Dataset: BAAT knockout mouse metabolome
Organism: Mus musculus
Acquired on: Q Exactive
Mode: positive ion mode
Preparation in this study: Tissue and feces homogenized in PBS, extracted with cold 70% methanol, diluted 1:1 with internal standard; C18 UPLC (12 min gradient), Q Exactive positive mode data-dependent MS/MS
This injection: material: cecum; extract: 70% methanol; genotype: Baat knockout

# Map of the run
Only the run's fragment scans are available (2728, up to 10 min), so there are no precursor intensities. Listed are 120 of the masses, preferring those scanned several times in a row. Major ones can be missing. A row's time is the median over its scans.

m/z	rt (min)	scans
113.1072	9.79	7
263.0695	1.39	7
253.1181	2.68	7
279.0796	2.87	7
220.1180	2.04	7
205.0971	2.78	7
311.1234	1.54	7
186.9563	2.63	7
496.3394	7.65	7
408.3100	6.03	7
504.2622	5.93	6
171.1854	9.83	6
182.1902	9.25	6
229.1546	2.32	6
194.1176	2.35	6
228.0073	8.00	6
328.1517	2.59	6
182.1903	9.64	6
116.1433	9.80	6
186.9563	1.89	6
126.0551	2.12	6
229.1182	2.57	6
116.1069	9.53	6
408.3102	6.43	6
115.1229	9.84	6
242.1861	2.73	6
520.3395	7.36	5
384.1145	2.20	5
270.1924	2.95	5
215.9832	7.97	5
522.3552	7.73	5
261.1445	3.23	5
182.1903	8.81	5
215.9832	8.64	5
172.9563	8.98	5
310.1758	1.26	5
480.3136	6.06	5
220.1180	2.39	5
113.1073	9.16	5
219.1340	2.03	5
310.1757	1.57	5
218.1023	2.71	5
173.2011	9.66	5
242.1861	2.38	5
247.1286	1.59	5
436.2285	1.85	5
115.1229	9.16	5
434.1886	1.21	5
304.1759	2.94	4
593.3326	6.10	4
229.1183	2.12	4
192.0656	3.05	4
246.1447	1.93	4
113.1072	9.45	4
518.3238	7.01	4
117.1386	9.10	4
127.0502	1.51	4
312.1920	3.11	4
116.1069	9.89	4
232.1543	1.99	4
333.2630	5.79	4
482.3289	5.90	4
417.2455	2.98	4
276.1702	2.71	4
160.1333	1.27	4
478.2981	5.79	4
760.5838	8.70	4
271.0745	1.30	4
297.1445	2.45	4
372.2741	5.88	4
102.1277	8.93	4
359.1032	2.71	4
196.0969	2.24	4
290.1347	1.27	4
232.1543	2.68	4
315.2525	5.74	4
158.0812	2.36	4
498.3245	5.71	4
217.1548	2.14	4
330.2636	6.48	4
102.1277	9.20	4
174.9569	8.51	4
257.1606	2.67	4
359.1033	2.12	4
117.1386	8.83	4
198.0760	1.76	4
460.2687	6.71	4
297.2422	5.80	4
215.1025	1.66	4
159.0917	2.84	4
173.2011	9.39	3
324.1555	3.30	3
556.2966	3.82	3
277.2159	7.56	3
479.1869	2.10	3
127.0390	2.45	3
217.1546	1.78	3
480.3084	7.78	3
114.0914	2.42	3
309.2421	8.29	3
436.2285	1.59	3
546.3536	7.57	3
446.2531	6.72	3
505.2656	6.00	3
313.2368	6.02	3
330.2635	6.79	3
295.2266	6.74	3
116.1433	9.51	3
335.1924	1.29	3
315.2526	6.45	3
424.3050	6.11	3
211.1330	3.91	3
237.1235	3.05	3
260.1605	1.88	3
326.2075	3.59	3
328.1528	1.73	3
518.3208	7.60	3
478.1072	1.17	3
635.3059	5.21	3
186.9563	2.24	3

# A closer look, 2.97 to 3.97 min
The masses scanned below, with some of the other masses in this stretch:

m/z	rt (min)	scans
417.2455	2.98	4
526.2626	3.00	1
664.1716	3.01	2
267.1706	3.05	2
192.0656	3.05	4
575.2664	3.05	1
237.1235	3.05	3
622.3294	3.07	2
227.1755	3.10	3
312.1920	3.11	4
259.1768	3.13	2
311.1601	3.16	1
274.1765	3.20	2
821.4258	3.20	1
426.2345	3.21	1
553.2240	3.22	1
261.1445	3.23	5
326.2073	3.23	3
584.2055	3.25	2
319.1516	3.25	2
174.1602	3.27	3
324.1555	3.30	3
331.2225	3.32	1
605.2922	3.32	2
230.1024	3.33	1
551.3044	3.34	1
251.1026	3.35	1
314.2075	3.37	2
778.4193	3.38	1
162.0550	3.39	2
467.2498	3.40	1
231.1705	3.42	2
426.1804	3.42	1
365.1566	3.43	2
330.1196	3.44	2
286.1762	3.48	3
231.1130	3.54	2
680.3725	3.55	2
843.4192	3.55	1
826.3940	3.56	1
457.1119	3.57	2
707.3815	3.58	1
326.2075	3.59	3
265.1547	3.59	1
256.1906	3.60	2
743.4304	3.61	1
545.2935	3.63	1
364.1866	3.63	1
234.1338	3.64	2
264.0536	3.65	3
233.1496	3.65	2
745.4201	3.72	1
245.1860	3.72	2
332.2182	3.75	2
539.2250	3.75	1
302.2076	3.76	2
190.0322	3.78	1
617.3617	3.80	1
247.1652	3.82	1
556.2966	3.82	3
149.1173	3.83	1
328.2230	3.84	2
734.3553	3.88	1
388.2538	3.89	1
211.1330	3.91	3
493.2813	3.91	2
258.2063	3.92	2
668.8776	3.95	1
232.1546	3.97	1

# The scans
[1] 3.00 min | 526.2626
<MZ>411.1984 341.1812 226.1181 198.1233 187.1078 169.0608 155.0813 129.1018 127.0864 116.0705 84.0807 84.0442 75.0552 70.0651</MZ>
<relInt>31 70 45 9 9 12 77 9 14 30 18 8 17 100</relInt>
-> Small ions: 169.0608 C7H9N2O3+, 155.0813 C7H11N2O2+, 127.0864 C6H11N2O+, 116.0705 C5H10NO2+, 84.0807 C5H10N+, 84.0442 C4H6NO+, 75.0552 C2H7N2O+, 70.0651 C4H8N+.

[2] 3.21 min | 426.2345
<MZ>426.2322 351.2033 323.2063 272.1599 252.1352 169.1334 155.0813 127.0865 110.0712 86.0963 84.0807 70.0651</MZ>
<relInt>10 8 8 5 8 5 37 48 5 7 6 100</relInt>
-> Tentative composition C19H32N5O6+.
Peaks: 426.2322 precursor; 351.2033 C17H27N4O4+ loss of C2H5NO2; 323.2063 C16H27N4O3+; 272.1599 C12H22N3O4+; 169.1334 C9H17N2O+; 155.0813 C7H11N2O2+; 127.0865 C6H11N2O+; 110.0712 C5H8N3+; 86.0963 C5H12N+; 84.0807 C5H10N+; 70.0651 C4H8N+
Ranked candidates for C19H31N5O6 [M+H]+: CC(C)C(NC(=O)C1CCCN1C(=O)C1CCCN1C(=O)CN)C(=O)NCC(=O)O (in silico), p=19%; none of these, p=81%

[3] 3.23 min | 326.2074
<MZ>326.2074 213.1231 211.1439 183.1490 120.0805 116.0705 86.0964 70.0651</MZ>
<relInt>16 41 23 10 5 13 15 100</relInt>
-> Tentatively Ile-Pro-Pro, CCC(C)C(N)C(=O)N1CCCC1C(=O)N1CCCC1C(=O)O or a related isomer (C16H27N3O4, [M+H]+). Class: Polypeptides.
Peaks: 326.2074 precursor; 213.1231 C10H17N2O3+; 211.1439 C11H19N2O2+; 183.1490 C10H19N2O+; 120.0805 C8H10N+; 116.0705 C5H10NO2+; 86.0964 C5H12N+; 70.0651 C4H8N+

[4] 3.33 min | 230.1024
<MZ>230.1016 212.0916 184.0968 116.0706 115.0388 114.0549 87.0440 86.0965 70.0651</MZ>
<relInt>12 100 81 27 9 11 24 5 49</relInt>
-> Likely 1-(4-carboxybutanoyl)pyrrolidine-2-carboxylic acid, O=C(O)CCCC(=O)N1CCCC1C(=O)O (C10H15NO5, [M+H]+). Class: Carboxylic acids and derivatives.
Peaks: 230.1016 precursor; 212.0916 C10H14NO4+ loss of H2O; 184.0968 C9H14NO3+ loss of CH2O2; 116.0706 C5H10NO2+ (*N1CCCC1C(=O)O); 115.0388 C5H7O3+ (*C(=O)CCCC(=O)O); 114.0549 C5H8NO2+ (*N1CCCC1C(=O)O); 87.0440 C4H7O2+ (*CCCC(=O)O); 86.0965 C5H12N+; 70.0651 C4H8N+ pyrrolinium (proline/pyrrolidine immonium)
Ranked candidates for C10H15NO5 [M+H]+: 1-(4-carboxybutanoyl)pyrrolidine-2-carboxylic acid, O=C(O)CCCC(=O)N1CCCC1C(=O)O, p=71%; 1-[(3R)-3-carboxybutanoyl]pyrrolidine-2-carboxylic acid, CC(CC(=O)N1CCCC1C(=O)O)C(=O)O, p=3%; none of these, p=26%

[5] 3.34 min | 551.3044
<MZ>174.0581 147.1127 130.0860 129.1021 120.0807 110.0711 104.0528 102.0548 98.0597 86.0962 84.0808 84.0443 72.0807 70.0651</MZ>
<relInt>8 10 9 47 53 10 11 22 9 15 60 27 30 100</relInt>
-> Ranked ion formulas (unconfirmed): C31H43N4O3S+ 0.13. Small ions: 147.1127 C6H15N2O2+, 130.0860 C6H12NO2+, 129.1021 C6H13N2O+, 120.0807 C8H10N+, 110.0711 C5H8N3+, 102.0548 C4H8NO2+, 98.0597 C5H8NO+, 86.0962 C5H12N+, 84.0808 C5H10N+, 84.0443 C4H6NO+, 72.0807 C4H10N+, 70.0651 C4H8N+.

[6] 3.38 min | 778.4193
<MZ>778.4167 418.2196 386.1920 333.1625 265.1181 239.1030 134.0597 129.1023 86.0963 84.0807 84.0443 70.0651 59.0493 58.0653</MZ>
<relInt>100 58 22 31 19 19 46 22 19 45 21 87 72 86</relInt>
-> Small ions: 129.1023 C6H13N2O+, 86.0963 C5H12N+, 84.0807 C5H10N+, 84.0443 C4H6NO+, 70.0651 C4H8N+, 59.0493 C3H7O+, 58.0653 C3H8N+.

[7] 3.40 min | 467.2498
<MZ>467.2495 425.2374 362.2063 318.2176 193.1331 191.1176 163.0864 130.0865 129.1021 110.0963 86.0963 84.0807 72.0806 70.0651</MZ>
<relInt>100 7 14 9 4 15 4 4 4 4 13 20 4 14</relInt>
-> Tentative composition C22H35N4O7+. Class: Carboxylic acids and derivatives.
Peaks: 467.2495 precursor; 425.2374 C20H33N4O6+ loss of C2H2O; 362.2063 C19H28N3O4+; 318.2176 C18H28N3O2+; 193.1331 C11H17N2O+; 191.1176 C11H15N2O+; 163.0864 C9H11N2O+; 130.0865 C6H12NO2+; 129.1021 C6H13N2O+; 110.0963 C7H12N+; 86.0963 C5H12N+; 84.0807 C5H10N+; 72.0806 C4H10N+; 70.0651 C4H8N+
Ranked candidates for C22H34N4O7 [M+H]+: CC(=O)NC(CCCCN=c1ccn(CCCCC(NC(C)=O)C(=O)O)c(C)c1O)C(=O)O, p=11%; none of these, p=89%

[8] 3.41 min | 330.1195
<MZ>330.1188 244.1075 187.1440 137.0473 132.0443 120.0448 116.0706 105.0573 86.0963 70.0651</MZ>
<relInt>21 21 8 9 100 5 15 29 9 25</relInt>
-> Ion C15H16N5O4+, likely [M+H]+ of C15H15N5O4; structure open.
Peaks: 330.1188 precursor; 244.1075 C13H14N3O2+ loss of C2H2N2O2; 132.0443 C8H6NO+; 120.0448 C7H6NO+; 116.0706 C5H10NO2+; 105.0573 C7H7N+•; 70.0651 C4H8N+

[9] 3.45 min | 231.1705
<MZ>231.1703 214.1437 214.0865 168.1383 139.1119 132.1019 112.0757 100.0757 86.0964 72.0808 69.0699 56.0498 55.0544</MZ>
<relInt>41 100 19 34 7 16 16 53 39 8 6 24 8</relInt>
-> Tentatively 2-(5-aminopentanoylamino)-4-methylpentanoic acid, CC(C)CC(NC(=O)CCCCN)C(=O)O or a related isomer (C11H22N2O3, [M+H]+).
Peaks: 231.1703 precursor; 214.1437 C11H20NO3+ loss of NH3; 168.1383 C10H18NO+ loss of CH5NO2; 139.1119 C9H15O+ loss of C2H8N2O2; 132.1019 C6H14NO2+ loss of C5H9NO; 112.0757 C6H10NO+; 100.0757 C5H10NO+; 86.0964 C5H12N+; 72.0808 C4H10N+; 69.0699 C5H9+; 56.0498 C3H6N+; 55.0544 C4H7+

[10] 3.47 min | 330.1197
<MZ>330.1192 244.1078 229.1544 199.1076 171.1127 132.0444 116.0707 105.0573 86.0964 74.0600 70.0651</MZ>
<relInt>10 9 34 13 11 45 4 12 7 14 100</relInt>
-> Ion C15H16N5O4+, likely [M+H]+ of C15H15N5O4; structure open.
Peaks: 330.1192 precursor; 244.1078 C13H14N3O2+ loss of C2H2N2O2; 132.0444 C8H6NO+; 116.0707 C5H10NO2+; 105.0573 C7H7N+•; 74.0600 C3H8NO+; 70.0651 C4H8N+

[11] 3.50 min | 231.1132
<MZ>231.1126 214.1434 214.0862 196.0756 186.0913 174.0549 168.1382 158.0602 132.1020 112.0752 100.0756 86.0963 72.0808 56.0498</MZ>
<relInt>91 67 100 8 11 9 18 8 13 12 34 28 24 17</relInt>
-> Tentative composition C13H15N2O2+. A better scan would help confirm this.
Peaks: 231.1126 precursor; 214.0862 C13H12NO2+ loss of NH3; 196.0756 C13H10NO+ loss of H2O + NH3; 186.0913 C12H12NO+ loss of CH3NO; 174.0549 C10H8NO2+ loss of C3H7N; 158.0602 C10H8NO+ loss of C3H7NO; 112.0752 C6H10NO+; 100.0756 C5H10NO+; 72.0808 C4H10N+; 56.0498 C3H6N+

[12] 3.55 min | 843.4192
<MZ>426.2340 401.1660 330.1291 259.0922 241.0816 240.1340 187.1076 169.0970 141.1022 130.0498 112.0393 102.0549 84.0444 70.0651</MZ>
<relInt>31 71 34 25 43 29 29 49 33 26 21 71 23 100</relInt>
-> Tentative composition C35H59N10O14+. Another ion of the same compound would help confirm this.
Peaks: 330.1291 C13H20N3O7+; 259.0922 C10H15N2O6+; 241.0816 C10H13N2O5+; 240.1340 C11H18N3O3+; 187.1076 C8H15N2O3+; 169.0970 C8H13N2O2+; 141.1022 C7H13N2O+; 130.0498 C5H8NO3+; 112.0393 C5H6NO2+; 102.0549 C4H8NO2+; 84.0444 C4H6NO+; 70.0651 C4H8N+

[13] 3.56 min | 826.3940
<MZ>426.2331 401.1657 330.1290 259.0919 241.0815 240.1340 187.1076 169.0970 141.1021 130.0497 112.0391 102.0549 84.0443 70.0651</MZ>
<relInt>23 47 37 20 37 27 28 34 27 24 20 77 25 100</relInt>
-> Ion C35H56N9O14+, likely [M+H]+ of C35H55N9O14; structure open.
Peaks: 330.1290 C13H20N3O7+; 259.0919 C10H15N2O6+; 241.0815 C10H13N2O5+; 240.1340 C11H18N3O3+; 187.1076 C8H15N2O3+; 169.0970 C8H13N2O2+; 141.1021 C7H13N2O+; 130.0497 C5H8NO3+; 112.0391 C5H6NO2+; 102.0549 C4H8NO2+; 84.0443 C4H6NO+; 70.0651 C4H8N+
Ranked candidates for C35H55N9O14 [M+H]+: CC(=O)NC(CO)C(=O)NC(CCC(=O)O)C(=O)NC(C)C(=O)NC(C)C(=O)N1CCCC1C(=O)NC(C)C(=O)NC(C)C(=O)N1CCCC1C(=O)NC(C)C(=O)O (in silico), p=21%; none of these, p=79%

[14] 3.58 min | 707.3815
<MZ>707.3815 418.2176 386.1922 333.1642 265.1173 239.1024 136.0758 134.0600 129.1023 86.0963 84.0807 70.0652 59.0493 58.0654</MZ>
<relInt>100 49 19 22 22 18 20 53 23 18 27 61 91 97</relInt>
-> Ranked ion formulas (unconfirmed): C30H55N6O13+ 0.14. Small ions: 136.0758 C8H10NO+, 129.1023 C6H13N2O+, 86.0963 C5H12N+, 84.0807 C5H10N+, 70.0652 C4H8N+, 59.0493 C3H7O+, 58.0654 C3H8N+.

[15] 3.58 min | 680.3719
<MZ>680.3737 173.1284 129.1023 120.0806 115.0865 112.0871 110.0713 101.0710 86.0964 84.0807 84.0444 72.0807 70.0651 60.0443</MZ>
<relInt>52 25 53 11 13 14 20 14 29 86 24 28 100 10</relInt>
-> Ion C30H50N9O9+, likely [M+H]+ of C30H49N9O9; structure open. A better scan would help confirm this.
Peaks: 680.3737 precursor; 173.1284 C8H17N2O2+; 129.1023 C6H13N2O+; 120.0806 C8H10N+; 115.0865 C5H11N2O+; 112.0871 C5H10N3+; 110.0713 C5H8N3+; 101.0710 C4H9N2O+; 86.0964 C5H12N+; 84.0807 C5H10N+; 84.0444 C4H6NO+; 72.0807 C4H10N+; 70.0651 C4H8N+; 60.0443 C2H6NO+

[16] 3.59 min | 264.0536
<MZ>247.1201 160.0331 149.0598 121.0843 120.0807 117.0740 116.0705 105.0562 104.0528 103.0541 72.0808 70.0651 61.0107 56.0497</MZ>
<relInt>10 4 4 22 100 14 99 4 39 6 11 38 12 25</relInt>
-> Ranked ion formulas (unconfirmed): C9H14NO6S+ 0.84. The first would be C9H13NO6S as [M+H]+. Assuming C9H14NO6S+: peaks explained: 120.0807 C8H10N+, 116.0705 C5H10NO2+, 104.0528 C4H10NS+, 103.0541 C8H7+, 72.0808 C4H10N+, 70.0651 C4H8N+, 61.0107 C2H5S+, 56.0497 C3H6N+.

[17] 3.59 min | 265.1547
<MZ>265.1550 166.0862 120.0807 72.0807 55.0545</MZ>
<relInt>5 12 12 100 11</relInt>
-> [M+H]+ of C14H20N2O3; probably Valylphenylalanine, CC(C)C(N)C(=O)NC(Cc1ccccc1)C(=O)O or a near isomer. Class: Carboxylic acids and derivatives.
Peaks: 265.1550 precursor; 166.0862 C9H12NO2+ loss of C5H9NO; 120.0807 C8H10N+; 72.0807 C4H10N+; 55.0545 C4H7+

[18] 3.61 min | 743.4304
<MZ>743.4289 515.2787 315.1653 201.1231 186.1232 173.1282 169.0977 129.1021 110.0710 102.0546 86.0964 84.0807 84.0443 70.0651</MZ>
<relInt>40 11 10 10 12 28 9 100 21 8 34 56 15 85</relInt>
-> Small ions: 173.1282 C8H17N2O2+, 129.1021 C6H13N2O+, 110.0710 C5H8N3+, 102.0546 C4H8NO2+, 86.0964 C5H12N+, 84.0807 C5H10N+, 84.0443 C4H6NO+, 70.0651 C4H8N+.

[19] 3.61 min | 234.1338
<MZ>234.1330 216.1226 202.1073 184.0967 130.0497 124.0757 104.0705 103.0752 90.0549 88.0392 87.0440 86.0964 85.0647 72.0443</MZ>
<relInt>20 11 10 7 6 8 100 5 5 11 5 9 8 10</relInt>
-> Tentatively Methyl pantothenate, COC(=O)CCNC(=O)C(O)C(C)(C)CO (C10H19NO5, [M+H]+). Class: Carboxylic acids and derivatives.
Peaks: 234.1330 precursor; 216.1226 C10H18NO4+ loss of H2O; 202.1073 C9H16NO4+ loss of CH4O; 184.0967 C9H14NO3+; 130.0497 C5H8NO3+; 124.0757 C7H10NO+; 104.0705 C4H10NO2+; 103.0752 C5H11O2+; 90.0549 C3H8NO2+; 88.0392 C3H6NO2+; 87.0440 C4H7O2+; 86.0964 C5H12N+; 85.0647 C5H9O+; 72.0443 C3H6NO+
Ranked candidates for C10H19NO5 [M+H]+: Methyl pantothenate, COC(=O)CCNC(=O)C(O)C(C)(C)CO, p=64%; none of these, p=36%

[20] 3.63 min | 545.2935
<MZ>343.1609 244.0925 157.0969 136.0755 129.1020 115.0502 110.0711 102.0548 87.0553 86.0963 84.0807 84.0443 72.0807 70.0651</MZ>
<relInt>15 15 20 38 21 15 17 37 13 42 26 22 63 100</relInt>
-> Tentative composition C23H41N6O9+. A better scan would help confirm this.
Peaks: 343.1609 C14H23N4O6+; 244.0925 C9H14N3O5+; 157.0969 C7H13N2O2+; 136.0755 C8H10NO+; 129.1020 C6H13N2O+; 115.0502 C4H7N2O2+; 110.0711 C5H8N3+; 102.0548 C4H8NO2+; 87.0553 C3H7N2O+; 86.0963 C5H12N+; 84.0807 C5H10N+; 84.0443 C4H6NO+; 72.0807 C4H10N+; 70.0651 C4H8N+

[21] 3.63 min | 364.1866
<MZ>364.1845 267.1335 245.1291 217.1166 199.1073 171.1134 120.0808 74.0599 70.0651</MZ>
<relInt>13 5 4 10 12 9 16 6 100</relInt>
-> [M+H]+ of C18H25N3O5; probably Pro-Thr-Phe, CC(O)C(NC(=O)C1CCCN1)C(=O)NC(Cc1ccccc1)C(=O)O or a near isomer.
Peaks: 364.1845 precursor; 267.1335 C13H19N2O4+ loss of C5H7NO; 245.1291 C14H17N2O2+; 199.1073 C9H15N2O3+; 171.1134 C8H15N2O2+; 120.0808 C8H10N+; 74.0599 C3H8NO+; 70.0651 C4H8N+

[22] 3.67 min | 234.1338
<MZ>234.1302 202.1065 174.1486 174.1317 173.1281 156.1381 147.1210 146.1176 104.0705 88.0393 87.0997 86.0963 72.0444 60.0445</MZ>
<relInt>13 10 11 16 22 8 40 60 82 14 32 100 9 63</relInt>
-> Ion C10H20NO5+, likely [M+H]+ of C10H19NO5; structure open. A better scan would help confirm this.
Peaks: 202.1065 C9H16NO4+ loss of CH4O; 156.1381 C9H18NO+ loss of CH2O4; 146.1176 C7H16NO2+ loss of C3H4O3; 104.0705 C4H10NO2+; 88.0393 C3H6NO2+; 86.0963 C5H12N+; 72.0444 C3H6NO+; 60.0445 C2H6NO+
Ranked candidates for C10H19NO5 [M+H]+: Methyl pantothenate, COC(=O)CCNC(=O)C(O)C(C)(C)CO, p=13%; none of these, p=87%

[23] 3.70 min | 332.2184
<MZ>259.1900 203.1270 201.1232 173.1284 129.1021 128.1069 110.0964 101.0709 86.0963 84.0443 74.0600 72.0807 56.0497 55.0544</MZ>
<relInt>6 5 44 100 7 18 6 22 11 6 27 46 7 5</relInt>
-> Ion C15H30N3O5+, likely [M+H]+ of C15H29N3O5; structure open.
Peaks: 259.1900 C14H27O4+ loss of CH3N3O; 201.1232 C9H17N2O3+; 173.1284 C8H17N2O2+; 129.1021 C6H13N2O+; 128.1069 C7H14NO+; 110.0964 C7H12N+; 101.0709 C4H9N2O+; 86.0963 C5H12N+; 84.0443 C4H6NO+; 74.0600 C3H8NO+; 72.0807 C4H10N+; 56.0497 C3H6N+; 55.0544 C4H7+
Ranked candidates for C15H29N3O5 [M+H]+: Thr-Val-Leu, CC(C)CC(NC(=O)C(NC(=O)C(N)C(C)O)C(C)C)C(=O)O, p=20%; Thr-Val-Ile, CCC(C)C(NC(=O)C(NC(=O)C(N)C(C)O)C(C)C)C(=O)O, p=14%; none of these, p=66%

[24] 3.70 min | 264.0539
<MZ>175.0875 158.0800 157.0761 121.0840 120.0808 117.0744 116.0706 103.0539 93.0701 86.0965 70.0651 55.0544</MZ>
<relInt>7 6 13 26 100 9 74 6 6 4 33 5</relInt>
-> Ranked ion formulas (unconfirmed): C12H11ClN3O2+ 0.22; C9H14NO6S+ 0.12. Small ions: 157.0761 C10H9N2+, 120.0808 C8H10N+, 116.0706 C5H10NO2+, 103.0539 C8H7+, 93.0701 C7H9+, 70.0651 C4H8N+.

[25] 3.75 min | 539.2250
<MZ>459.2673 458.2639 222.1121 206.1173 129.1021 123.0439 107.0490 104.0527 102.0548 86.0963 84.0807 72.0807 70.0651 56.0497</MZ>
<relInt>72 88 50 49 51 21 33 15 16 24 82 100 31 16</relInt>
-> Ion C25H36N3O8S+, likely [M+H]+ of C25H35N3O8S; structure open. The selected precursor is its M+1 isotope peak.

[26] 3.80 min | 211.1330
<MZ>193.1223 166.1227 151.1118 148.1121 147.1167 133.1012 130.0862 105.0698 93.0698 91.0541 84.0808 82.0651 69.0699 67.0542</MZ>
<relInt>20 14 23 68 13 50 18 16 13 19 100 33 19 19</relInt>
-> Precursor loses H2O to 193.1223, C2H4O2 to 151.1118, CH2O2 + H2O to 147.1167. Small ions: 166.1227 C10H16NO+, 151.1118 C10H15O+, 148.1121 C10H14N+, 147.1167 C11H15+, 133.1012 C10H13+, 105.0698 C8H9+, 93.0698 C7H9+, 91.0541 C7H7+, 69.0699 C5H9+, 67.0542 C5H7+.

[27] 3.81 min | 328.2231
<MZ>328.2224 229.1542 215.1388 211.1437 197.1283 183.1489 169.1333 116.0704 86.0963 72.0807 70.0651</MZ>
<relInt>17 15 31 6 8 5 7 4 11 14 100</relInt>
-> Ion C16H30N3O4+, likely [M+H]+ of C16H29N3O4; structure open.
Peaks: 328.2224 precursor; 229.1542 C11H21N2O3+ loss of C5H9NO; 215.1388 C10H19N2O3+; 211.1437 C11H19N2O2+; 197.1283 C10H17N2O2+; 183.1489 C10H19N2O+; 169.1333 C9H17N2O+; 116.0704 C5H10NO2+; 86.0963 C5H12N+; 72.0807 C4H10N+; 70.0651 C4H8N+
Ranked candidates for C16H29N3O4 [M+H]+: Ile-Pro-Val, CCC(C)C(N)C(=O)N1CCCC1C(=O)NC(C(=O)O)C(C)C, p=28%; Leu-Pro-Val, CC(C)CC(N)C(=O)N1CCCC1C(=O)NC(C(=O)O)C(C)C, p=10%; CCC(C)C(NC(=O)C1CCCN1C(=O)C(N)C(C)C)C(=O)O, p=3%; none of these, p=59%

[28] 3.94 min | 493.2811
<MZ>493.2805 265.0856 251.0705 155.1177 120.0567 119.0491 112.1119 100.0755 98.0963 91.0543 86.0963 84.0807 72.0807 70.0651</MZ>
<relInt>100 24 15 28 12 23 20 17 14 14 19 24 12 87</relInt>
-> Tentatively O=C1C2c3cc(ccc3OC2c2ccc(O)cc2)C2CC(O)=NCCCN1CCCCNCCCN2 or a related isomer (C28H36N4O4, [M+H]+). A better scan would help confirm this.
Peaks: 493.2805 precursor; 265.0856 C17H13O3+; 251.0705 C16H11O3+; 155.1177 C8H15N2O+; 120.0567 C8H8O+•; 119.0491 C8H7O+; 112.1119 C7H14N+; 100.0755 C5H10NO+; 98.0963 C6H12N+; 91.0543 C7H7+; 86.0963 C5H12N+; 84.0807 C5H10N+; 72.0807 C4H10N+; 70.0651 C4H8N+
Ranked candidates for C28H36N4O4 [M+H]+: O=C1C2c3cc(ccc3OC2c2ccc(O)cc2)C2CC(O)=NCCCN1CCCCNCCCN2, p=28%; O=C1CC2NCCCNCCCCN(CCCN1)C(=O)C=Cc1ccc(O)c(c1)Oc1ccc2cc1, p=10%; O=C1CC2NCCCNCCCCN(CCCN1)C(=O)C1c3c(cccc32)OC1c1ccc(O)cc1, p=9%; O=C1CC2NCCCCNCCCN(CCCN1)C(=O)C1c3cc2ccc3OC1c1ccc(O)cc1, p=5%; none of these, p=48%

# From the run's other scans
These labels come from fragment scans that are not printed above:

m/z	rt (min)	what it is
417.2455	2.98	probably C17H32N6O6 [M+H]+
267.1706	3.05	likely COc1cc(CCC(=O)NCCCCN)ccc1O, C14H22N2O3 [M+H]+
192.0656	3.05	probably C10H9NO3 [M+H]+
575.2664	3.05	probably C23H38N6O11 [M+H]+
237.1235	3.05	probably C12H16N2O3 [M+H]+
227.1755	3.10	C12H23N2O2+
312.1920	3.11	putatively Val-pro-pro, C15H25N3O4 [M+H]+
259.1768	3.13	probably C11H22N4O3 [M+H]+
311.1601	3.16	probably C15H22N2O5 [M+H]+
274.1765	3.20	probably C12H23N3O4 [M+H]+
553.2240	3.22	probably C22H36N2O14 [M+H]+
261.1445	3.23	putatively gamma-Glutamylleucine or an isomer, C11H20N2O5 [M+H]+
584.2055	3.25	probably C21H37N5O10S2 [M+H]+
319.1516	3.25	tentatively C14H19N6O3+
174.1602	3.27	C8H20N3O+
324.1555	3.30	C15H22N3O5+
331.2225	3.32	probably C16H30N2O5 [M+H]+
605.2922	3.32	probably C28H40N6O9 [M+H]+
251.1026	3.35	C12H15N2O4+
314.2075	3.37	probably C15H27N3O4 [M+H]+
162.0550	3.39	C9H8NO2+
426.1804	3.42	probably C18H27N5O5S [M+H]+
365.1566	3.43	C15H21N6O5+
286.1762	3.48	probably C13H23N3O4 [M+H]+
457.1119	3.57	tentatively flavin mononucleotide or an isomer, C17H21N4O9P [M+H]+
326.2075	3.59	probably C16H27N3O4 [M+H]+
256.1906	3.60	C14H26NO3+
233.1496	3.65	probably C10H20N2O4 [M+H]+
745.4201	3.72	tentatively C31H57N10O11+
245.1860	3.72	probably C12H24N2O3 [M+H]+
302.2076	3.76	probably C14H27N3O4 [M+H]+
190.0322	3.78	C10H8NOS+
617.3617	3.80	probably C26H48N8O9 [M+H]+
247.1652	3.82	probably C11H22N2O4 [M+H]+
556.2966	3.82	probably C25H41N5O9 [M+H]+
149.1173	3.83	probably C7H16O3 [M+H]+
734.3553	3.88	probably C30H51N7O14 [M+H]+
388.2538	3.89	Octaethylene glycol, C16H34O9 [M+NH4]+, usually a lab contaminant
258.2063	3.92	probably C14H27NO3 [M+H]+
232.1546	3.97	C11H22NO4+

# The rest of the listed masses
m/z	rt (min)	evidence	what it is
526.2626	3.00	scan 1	unknown
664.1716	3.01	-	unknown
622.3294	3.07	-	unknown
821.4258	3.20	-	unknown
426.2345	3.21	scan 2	tentatively C19H32N5O6+
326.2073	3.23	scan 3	tentatively Ile-Pro-Pro or an isomer, C16H27N3O4 [M+H]+
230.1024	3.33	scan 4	likely 1-(4-carboxybutanoyl)pyrrolidine-2-carboxylic acid, C10H15NO5 [M+H]+
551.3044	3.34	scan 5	unknown
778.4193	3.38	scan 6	unknown
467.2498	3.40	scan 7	tentatively C22H35N4O7+
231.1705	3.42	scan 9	tentatively 2-(5-aminopentanoylamino)-4-methylpentanoic acid or an isomer, C11H22N2O3 [M+H]+
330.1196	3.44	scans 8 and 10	probably C15H15N5O4 [M+H]+
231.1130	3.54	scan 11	tentatively C13H15N2O2+
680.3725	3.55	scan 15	probably C30H49N9O9 [M+H]+
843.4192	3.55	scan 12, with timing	probably [M+NH4]+ of the molecule that gives 826.3940 (C35H55N9O14)
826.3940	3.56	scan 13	probably C35H55N9O14 [M+H]+
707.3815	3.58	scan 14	unknown
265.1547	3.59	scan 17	likely Valylphenylalanine or an isomer, C14H20N2O3 [M+H]+
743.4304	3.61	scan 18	unknown
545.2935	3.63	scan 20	tentatively C23H41N6O9+
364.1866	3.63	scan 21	likely Pro-Thr-Phe or an isomer, C18H25N3O5 [M+H]+
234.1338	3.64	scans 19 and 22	tentatively Methyl pantothenate, C10H19NO5 [M+H]+
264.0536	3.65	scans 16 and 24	unknown
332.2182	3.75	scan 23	probably C15H29N3O5 [M+H]+
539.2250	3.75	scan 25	perhaps an isotope peak of C25H36N3O8S+
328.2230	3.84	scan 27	probably C16H29N3O4 [M+H]+
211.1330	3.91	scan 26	unknown
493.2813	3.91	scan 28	tentatively O=C1C2c3cc(ccc3OC2c2ccc(O)cc2)C2CC(O)=NCCCN1CCCCNCCCN2 or an isomer, C28H36N4O4 [M+H]+
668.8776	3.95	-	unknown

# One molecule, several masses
- At 3.56 min, 2 masses probably come from one molecule, C35H55N9O14: 826.3940 [M+H]+ and 843.4192 [M+NH4]+.